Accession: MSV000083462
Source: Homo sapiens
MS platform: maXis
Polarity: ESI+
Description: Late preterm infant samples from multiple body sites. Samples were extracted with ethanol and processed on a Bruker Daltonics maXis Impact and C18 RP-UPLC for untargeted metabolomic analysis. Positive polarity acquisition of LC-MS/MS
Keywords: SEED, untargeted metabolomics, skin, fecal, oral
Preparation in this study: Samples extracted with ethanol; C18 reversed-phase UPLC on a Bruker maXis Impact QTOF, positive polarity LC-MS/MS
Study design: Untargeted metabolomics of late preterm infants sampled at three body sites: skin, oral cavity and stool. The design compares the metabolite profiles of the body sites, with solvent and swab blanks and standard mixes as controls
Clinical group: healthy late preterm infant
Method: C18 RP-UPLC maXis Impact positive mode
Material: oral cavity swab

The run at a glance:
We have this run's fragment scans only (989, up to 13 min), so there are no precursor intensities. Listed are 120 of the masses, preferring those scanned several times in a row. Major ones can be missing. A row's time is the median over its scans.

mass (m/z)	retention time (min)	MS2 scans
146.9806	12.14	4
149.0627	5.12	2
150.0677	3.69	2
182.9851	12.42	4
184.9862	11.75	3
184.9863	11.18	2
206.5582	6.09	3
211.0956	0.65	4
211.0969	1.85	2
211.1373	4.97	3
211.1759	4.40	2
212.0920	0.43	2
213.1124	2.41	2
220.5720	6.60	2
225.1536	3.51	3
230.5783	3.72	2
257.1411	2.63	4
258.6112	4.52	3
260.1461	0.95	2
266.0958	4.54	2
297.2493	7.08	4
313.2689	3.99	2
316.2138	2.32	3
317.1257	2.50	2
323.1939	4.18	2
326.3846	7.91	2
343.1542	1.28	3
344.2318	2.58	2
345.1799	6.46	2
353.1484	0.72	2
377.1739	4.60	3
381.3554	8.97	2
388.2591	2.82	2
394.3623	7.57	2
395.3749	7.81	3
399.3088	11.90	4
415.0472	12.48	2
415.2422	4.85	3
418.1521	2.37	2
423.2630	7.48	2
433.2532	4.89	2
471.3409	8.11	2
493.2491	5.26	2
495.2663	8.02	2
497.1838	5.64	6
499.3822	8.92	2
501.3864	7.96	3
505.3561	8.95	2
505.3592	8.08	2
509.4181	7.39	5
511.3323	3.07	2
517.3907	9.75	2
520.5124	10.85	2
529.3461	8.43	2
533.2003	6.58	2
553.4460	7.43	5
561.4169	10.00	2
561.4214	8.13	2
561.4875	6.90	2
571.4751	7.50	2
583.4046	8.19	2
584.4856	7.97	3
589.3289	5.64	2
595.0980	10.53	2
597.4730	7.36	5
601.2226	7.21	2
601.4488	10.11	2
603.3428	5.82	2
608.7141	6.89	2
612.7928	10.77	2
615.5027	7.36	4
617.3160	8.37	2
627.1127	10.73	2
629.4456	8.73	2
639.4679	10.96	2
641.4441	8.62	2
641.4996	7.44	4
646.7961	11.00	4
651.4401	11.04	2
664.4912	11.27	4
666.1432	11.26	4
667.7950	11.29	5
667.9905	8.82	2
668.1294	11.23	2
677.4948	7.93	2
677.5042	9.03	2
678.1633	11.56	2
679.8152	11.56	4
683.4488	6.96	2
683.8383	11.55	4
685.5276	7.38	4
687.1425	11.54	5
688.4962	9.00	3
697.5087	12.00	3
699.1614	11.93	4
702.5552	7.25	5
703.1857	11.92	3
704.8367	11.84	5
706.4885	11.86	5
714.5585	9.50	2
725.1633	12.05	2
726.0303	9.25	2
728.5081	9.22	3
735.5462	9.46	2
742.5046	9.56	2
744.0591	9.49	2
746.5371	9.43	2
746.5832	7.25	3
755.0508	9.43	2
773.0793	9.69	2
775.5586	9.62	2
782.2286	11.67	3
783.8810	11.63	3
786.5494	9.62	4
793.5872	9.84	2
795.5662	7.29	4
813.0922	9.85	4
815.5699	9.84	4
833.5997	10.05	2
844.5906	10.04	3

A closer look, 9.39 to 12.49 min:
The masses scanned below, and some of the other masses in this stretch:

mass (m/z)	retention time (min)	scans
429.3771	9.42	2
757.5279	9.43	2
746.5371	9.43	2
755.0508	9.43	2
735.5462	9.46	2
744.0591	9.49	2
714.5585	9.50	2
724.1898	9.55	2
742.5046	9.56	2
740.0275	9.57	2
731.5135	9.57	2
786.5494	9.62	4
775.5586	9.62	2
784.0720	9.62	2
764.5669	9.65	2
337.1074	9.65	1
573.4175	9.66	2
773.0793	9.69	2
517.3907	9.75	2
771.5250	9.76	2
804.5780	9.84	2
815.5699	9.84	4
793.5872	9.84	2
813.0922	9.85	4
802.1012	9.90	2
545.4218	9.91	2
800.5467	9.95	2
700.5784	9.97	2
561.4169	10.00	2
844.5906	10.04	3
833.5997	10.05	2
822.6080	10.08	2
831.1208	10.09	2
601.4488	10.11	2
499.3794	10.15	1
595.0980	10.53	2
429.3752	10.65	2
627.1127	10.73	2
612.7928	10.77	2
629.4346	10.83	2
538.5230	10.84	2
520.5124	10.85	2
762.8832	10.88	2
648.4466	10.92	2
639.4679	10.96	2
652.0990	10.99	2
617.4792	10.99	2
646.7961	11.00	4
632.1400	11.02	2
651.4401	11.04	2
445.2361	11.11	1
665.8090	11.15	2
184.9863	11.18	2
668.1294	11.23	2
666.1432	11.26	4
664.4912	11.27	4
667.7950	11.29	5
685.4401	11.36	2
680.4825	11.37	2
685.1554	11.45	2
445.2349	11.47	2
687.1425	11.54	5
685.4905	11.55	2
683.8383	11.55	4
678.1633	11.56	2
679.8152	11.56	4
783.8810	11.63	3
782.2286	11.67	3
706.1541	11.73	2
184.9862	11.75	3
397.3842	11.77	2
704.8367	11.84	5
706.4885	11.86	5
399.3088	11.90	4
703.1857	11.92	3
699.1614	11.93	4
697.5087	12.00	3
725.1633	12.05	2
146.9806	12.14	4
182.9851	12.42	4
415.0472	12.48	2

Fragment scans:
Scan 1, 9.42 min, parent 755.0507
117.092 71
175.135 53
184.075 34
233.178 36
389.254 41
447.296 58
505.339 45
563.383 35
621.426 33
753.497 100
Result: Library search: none. Formula: undetermined.

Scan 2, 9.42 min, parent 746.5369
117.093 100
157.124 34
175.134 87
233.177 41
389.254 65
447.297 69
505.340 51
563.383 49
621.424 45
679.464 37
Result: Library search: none. Formula: undetermined.

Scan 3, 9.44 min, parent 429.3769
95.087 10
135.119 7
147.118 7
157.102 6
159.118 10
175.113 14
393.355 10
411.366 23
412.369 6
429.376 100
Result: Tentatively CCC(CCC(C)C1CCC2C3C(=O)C=C4CC(O)CCC4(C)C3CCC12C)C(C)C or a related isomer (C29H48O2, [M+H]+). Likely class: Steroids and steroid derivatives.
Peak formulas, by exact mass: 95.087 C7H11+; 135.119 C10H15+; 147.118 C11H15+; 157.102 C12H13+; 159.118 C12H15+; 175.113 C12H15O+; 393.355 C29H45+ (loss of 2 H2O); 411.366 C29H47O+ (loss of H2O); 429.376 C29H49O2+ (precursor)
Possible structures for C29H48O2 [M+H]+ (probability): 0.24 CCC(CCC(C)C1CCC2C3C(=O)C=C4CC(O)CCC4(C)C3CCC12C)C(C)C; 0.10 6alpha-hydroxystigmast-4-en-3-one, CCC(CCC(C)C1CCC2C3CC(O)C4=CC(=O)CCC4(C)C3CCC12C)C(C)C; 0.05 CCC(CCC(C)C1CCC2C3C(C=O)=C4CC(O)CCC4(C)C3CCC12C)C(C)C; 0.61 other

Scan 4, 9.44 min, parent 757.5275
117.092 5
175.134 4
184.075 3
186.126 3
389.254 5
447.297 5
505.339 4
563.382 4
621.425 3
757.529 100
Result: Tentative composition C42H75N2NaO6P+. This ion alone may not settle the call.
Peak formulas, by exact mass: 117.092 C6H13O2+; 175.134 C9H19O3+; 757.529 C42H75N2NaO6P+ (precursor)

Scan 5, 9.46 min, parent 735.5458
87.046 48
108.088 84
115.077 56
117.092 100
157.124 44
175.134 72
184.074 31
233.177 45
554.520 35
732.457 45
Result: Tentative composition C42H76N2O6P+. A better scan would help confirm this.
Peak formulas, by exact mass: 87.046 C4H7O2+; 115.077 C6H11O2+; 117.092 C6H13O2+; 157.124 C9H17O2+; 175.134 C9H19O3+; 184.074 C5H15NO4P+

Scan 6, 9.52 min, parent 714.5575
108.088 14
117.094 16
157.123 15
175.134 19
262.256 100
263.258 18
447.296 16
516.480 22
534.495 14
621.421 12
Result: Tentatively the lipid HexCer 34:2;O3 (C40H75NO9, [M+H]+). A better scan would help confirm this.
Peak formulas, by exact mass: 157.123 C9H17O2+; 175.134 C9H19O3+; 262.256 C18H32N+; 447.296 C23H43O8+; 516.480 C34H62NO2+ (loss of C6H14O7); 534.495 C34H64NO3+ (loss of C6H12O6)

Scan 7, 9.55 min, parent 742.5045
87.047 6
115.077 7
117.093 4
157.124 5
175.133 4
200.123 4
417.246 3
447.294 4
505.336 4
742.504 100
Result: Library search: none. Formula: undetermined. Fragments with one fitting formula: 117.093 C6H13O2+.

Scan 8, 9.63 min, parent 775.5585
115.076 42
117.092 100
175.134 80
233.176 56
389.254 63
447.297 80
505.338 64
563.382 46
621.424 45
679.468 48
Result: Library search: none. Formula: undetermined.

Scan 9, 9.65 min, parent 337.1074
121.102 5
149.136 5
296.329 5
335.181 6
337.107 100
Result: Tentative composition C18H18NaO5+. A better scan would help confirm this.

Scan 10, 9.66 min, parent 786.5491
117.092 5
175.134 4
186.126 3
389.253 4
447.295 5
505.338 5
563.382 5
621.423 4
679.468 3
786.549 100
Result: Tentative composition C44H78NNaO7P+. This ion alone may not settle the call.
Peak formulas, by exact mass: 117.092 C6H13O2+; 175.134 C9H19O3+; 186.126 C11H17NNa+; 621.423 C34H63NaO6P+ (loss of C10H15NO); 786.549 C44H78NNaO7P+ (precursor)

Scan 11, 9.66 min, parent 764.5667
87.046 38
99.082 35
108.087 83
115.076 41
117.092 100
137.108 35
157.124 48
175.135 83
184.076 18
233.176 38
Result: Tentatively the lipid PC O-36:6 (C44H78NO7P, [M+H]+). A better scan would help confirm this.
Peak formulas, by exact mass: 87.046 C4H7O2+; 99.082 C6H11O+; 115.076 C6H11O2+; 117.092 C6H13O2+; 157.124 C9H17O2+; 175.135 C9H19O3+; 233.176 C12H25O4+

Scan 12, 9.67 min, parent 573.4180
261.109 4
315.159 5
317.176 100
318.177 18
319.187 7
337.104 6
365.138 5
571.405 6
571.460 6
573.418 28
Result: Likely formula C33H58O6 ([M+Na]+, ion C33H58NaO6+).
Peak formulas, by exact mass: 317.176 C17H26NaO4+; 319.187 C17H28NaO4+; 573.418 C33H58NaO6+ (precursor)

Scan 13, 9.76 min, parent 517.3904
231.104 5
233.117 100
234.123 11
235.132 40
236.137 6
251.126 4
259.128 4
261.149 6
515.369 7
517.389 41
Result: Likely formula C30H54O5 ([M+Na]+, ion C30H54NaO5+). A better scan would help confirm this.
Peak formulas, by exact mass: 251.126 C12H20NaO4+; 517.389 C30H54NaO5+ (precursor)

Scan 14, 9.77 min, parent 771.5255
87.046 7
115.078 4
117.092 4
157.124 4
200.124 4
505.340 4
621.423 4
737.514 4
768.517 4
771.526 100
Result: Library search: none. Formula: undetermined. Fragments with one fitting formula: 115.078 C6H11O2+, 87.046 C4H7O2+.

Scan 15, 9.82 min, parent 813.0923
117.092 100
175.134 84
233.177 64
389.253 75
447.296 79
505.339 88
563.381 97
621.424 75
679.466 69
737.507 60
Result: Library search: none. Formula: undetermined.

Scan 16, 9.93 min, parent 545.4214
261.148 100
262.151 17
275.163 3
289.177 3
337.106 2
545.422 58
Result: Likely formula C32H58O5 ([M+Na]+, ion C32H58NaO5+).
Possible structures for C32H58O5 [M+Na]+ (probability): 0.04 CCCCCCCCCCCCCCCCCC(=O)OC1CCC(C)C23OC(C)C(CC(O)C12C)C3O (in silico); 0.03 CCCCCCCCCCCCCCCCCC(=O)OC1CCC(O)C2CC(=O)OC(C)CCCCC12 (in silico); 0.03 CCCCCCCCCCCCCCCCCOC1OC2OC3(C)CCC4C(C)CCC(C1C)C24OO3 (in silico); 0.90 other

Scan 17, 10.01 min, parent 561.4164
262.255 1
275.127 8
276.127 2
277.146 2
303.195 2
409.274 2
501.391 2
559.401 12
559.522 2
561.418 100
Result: Tentative composition C34H57O6+.

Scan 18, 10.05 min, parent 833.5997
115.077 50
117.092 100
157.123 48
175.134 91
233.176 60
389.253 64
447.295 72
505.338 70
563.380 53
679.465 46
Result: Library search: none. Formula: undetermined.

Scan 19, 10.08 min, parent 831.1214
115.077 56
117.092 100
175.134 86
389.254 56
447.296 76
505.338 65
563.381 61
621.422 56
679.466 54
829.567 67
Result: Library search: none. Formula: undetermined.

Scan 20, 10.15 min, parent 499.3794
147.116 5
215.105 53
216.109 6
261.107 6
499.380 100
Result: Tentative composition C30H52NaO4+.

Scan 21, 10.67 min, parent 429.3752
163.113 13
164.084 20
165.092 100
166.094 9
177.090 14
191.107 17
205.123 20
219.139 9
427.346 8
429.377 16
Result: Likely formula C29H48O2 ([M+H]+, ion C29H49O2+).
Peak formulas, by exact mass: 163.113 C11H15O+; 165.092 C10H13O2+; 177.090 C11H13O2+; 191.107 C12H15O2+; 205.123 C13H17O2+; 219.139 C14H19O2+; 429.377 C29H49O2+ (precursor)

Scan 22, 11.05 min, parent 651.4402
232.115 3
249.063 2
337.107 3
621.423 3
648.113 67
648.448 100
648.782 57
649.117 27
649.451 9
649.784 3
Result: Tentative composition C35H65NaO7P+. This ion alone may not settle the call. Much of the strong signal is not assigned to this ion.

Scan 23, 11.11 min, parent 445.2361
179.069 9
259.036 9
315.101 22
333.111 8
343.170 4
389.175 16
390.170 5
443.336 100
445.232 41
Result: Tentative composition C20H39NaO7P+.

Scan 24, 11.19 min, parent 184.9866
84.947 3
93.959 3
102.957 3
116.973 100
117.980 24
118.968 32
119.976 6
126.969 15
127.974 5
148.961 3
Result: Likely inorganic or metal-containing ion.

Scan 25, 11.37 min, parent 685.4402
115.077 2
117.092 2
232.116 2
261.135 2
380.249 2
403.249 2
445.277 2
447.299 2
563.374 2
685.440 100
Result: Tentative composition C42H63NaO4P+. This ion alone may not settle the call.

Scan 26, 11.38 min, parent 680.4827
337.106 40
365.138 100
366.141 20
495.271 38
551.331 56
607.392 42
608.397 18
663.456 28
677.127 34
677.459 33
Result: Tentative composition C42H67NO4P+. A better scan would help confirm this.

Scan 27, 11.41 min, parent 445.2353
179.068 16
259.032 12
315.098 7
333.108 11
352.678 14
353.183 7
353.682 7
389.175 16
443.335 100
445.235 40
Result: Tentative composition C20H39NaO7P+.

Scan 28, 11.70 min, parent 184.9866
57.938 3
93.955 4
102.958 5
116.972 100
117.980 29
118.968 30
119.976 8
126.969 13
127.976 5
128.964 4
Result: Likely inorganic or metal-containing ion.

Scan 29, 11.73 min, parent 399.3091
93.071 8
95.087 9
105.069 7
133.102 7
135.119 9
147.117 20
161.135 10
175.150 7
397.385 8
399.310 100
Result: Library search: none. Tentative formulas, best first: C23H43O5+ 0.62; C30H39+ 0.10. Top candidate: [M+H]+ of C23H42O5. Assuming C23H43O5+: fragments: 175.150 C13H19+, 161.135 C12H17+, 147.117 C11H15+, 135.119 C10H15+, 133.102 C10H13+, 105.069 C8H9+, 95.087 C7H11+, 93.071 C7H9+.

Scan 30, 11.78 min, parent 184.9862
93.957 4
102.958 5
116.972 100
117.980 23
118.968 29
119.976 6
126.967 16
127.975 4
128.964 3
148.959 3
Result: Likely inorganic or metal-containing ion.

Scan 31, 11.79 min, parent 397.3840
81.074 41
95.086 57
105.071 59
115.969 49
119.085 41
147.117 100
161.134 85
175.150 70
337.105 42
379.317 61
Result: Ion formula C29H49+; adduct and structure open. A better scan would help confirm this.
Peak formulas, by exact mass: 95.086 C7H11+; 105.071 C8H9+; 119.085 C9H11+; 147.117 C11H15+; 161.134 C12H17+; 175.150 C13H19+

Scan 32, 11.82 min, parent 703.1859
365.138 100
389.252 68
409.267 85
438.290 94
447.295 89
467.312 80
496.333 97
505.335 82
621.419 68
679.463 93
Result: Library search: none. Formula: undetermined.

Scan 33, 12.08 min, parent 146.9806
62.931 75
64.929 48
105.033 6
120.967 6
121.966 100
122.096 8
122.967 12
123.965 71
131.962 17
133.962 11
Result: Likely inorganic or metal-containing ion.

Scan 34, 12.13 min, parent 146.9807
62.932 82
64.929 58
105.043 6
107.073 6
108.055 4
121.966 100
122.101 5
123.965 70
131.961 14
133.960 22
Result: Likely inorganic or metal-containing ion.

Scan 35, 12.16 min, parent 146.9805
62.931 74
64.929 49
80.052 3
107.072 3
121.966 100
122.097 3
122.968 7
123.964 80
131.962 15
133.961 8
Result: Likely inorganic or metal-containing ion.

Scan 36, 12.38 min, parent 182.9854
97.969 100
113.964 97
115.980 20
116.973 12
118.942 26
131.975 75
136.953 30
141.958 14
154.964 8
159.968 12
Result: Likely inorganic or metal-containing ion.

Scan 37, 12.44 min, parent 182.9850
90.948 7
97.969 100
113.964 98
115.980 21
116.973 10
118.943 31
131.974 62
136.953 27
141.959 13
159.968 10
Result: Likely inorganic or metal-containing ion.

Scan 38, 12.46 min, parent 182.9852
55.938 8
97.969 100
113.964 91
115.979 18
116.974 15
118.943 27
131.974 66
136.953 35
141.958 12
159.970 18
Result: Likely inorganic or metal-containing ion.

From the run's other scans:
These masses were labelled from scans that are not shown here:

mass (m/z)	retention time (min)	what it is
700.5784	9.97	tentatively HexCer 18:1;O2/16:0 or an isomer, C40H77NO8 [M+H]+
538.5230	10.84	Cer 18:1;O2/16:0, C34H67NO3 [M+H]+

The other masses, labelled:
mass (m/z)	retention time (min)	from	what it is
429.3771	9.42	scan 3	tentatively CCC(CCC(C)C1CCC2C3C(=O)C=C4CC(O)CCC4(C)C3CCC12C)C(C)C or an isomer, C29H48O2 [M+H]+
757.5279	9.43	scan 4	tentatively C42H75N2NaO6P+
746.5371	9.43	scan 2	unlabelled
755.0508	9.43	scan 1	unlabelled
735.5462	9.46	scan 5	tentatively C42H76N2O6P+
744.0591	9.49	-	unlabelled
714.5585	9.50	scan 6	tentatively HexCer 34:2;O3, C40H75NO9 [M+H]+
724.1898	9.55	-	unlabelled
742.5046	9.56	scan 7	unlabelled
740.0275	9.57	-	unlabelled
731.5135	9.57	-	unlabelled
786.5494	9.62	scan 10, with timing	probably [M+Na]+ of the molecule that gives 764.5669 (tentatively PC O-36:6)
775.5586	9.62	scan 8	unlabelled
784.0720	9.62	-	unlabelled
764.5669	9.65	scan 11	tentatively PC O-36:6, C44H78NO7P [M+H]+
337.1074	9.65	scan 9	tentatively C18H18NaO5+
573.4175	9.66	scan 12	probably C33H58O6 [M+Na]+
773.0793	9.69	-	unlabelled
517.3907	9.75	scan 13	probably C30H54O5 [M+Na]+
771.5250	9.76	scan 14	unlabelled
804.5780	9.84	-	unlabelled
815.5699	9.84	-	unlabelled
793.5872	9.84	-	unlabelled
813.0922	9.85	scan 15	unlabelled
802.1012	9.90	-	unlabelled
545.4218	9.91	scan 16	probably C32H58O5 [M+Na]+
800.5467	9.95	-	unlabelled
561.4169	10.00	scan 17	tentatively C34H57O6+
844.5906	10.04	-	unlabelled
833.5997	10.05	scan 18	unlabelled
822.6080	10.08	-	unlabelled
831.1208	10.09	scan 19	unlabelled
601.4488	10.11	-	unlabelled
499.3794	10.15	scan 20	tentatively C30H52NaO4+
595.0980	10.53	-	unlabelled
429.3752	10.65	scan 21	probably C29H48O2 [M+H]+
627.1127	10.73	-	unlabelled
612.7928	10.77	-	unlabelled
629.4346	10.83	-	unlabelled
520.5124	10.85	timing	probably [M+H-H2O]+ of the molecule that gives 538.5230 (Cer 18:1;O2/16:0)
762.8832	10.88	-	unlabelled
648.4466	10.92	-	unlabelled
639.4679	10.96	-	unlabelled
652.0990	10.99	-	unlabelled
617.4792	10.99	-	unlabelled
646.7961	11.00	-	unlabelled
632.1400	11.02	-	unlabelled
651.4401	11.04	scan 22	tentatively C35H65NaO7P+ (the spectrum may be mixed)
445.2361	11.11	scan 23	tentatively C20H39NaO7P+
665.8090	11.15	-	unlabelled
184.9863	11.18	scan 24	probably an inorganic or metal-containing ion
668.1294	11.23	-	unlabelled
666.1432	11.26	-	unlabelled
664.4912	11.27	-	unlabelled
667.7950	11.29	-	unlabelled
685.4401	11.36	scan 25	tentatively C42H63NaO4P+
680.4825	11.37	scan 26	tentatively C42H67NO4P+
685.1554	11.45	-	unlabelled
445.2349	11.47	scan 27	tentatively C20H39NaO7P+
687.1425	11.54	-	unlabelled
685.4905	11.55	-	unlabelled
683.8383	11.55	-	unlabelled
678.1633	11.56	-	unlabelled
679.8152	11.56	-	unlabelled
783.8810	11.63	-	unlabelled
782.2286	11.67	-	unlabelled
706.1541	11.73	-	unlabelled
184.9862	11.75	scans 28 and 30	probably an inorganic or metal-containing ion
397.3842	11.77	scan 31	probably C29H49+
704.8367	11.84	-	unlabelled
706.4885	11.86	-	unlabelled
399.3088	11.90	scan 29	unlabelled
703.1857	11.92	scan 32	unlabelled
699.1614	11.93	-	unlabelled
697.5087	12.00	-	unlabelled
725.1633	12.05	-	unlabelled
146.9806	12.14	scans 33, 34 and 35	probably an inorganic or metal-containing ion
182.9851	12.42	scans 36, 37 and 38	probably an inorganic or metal-containing ion
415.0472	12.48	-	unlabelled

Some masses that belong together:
- At 9.65 min, 2 masses probably come from one molecule, tentatively PC O-36:6 (C44H78NO7P): 764.5669 [M+H]+ and 786.5494 [M+Na]+.
- At 10.84 min, 2 masses probably come from one molecule, Cer 18:1;O2/16:0 (C34H67NO3): 538.5230 [M+H]+ and 520.5124 [M+H-H2O]+.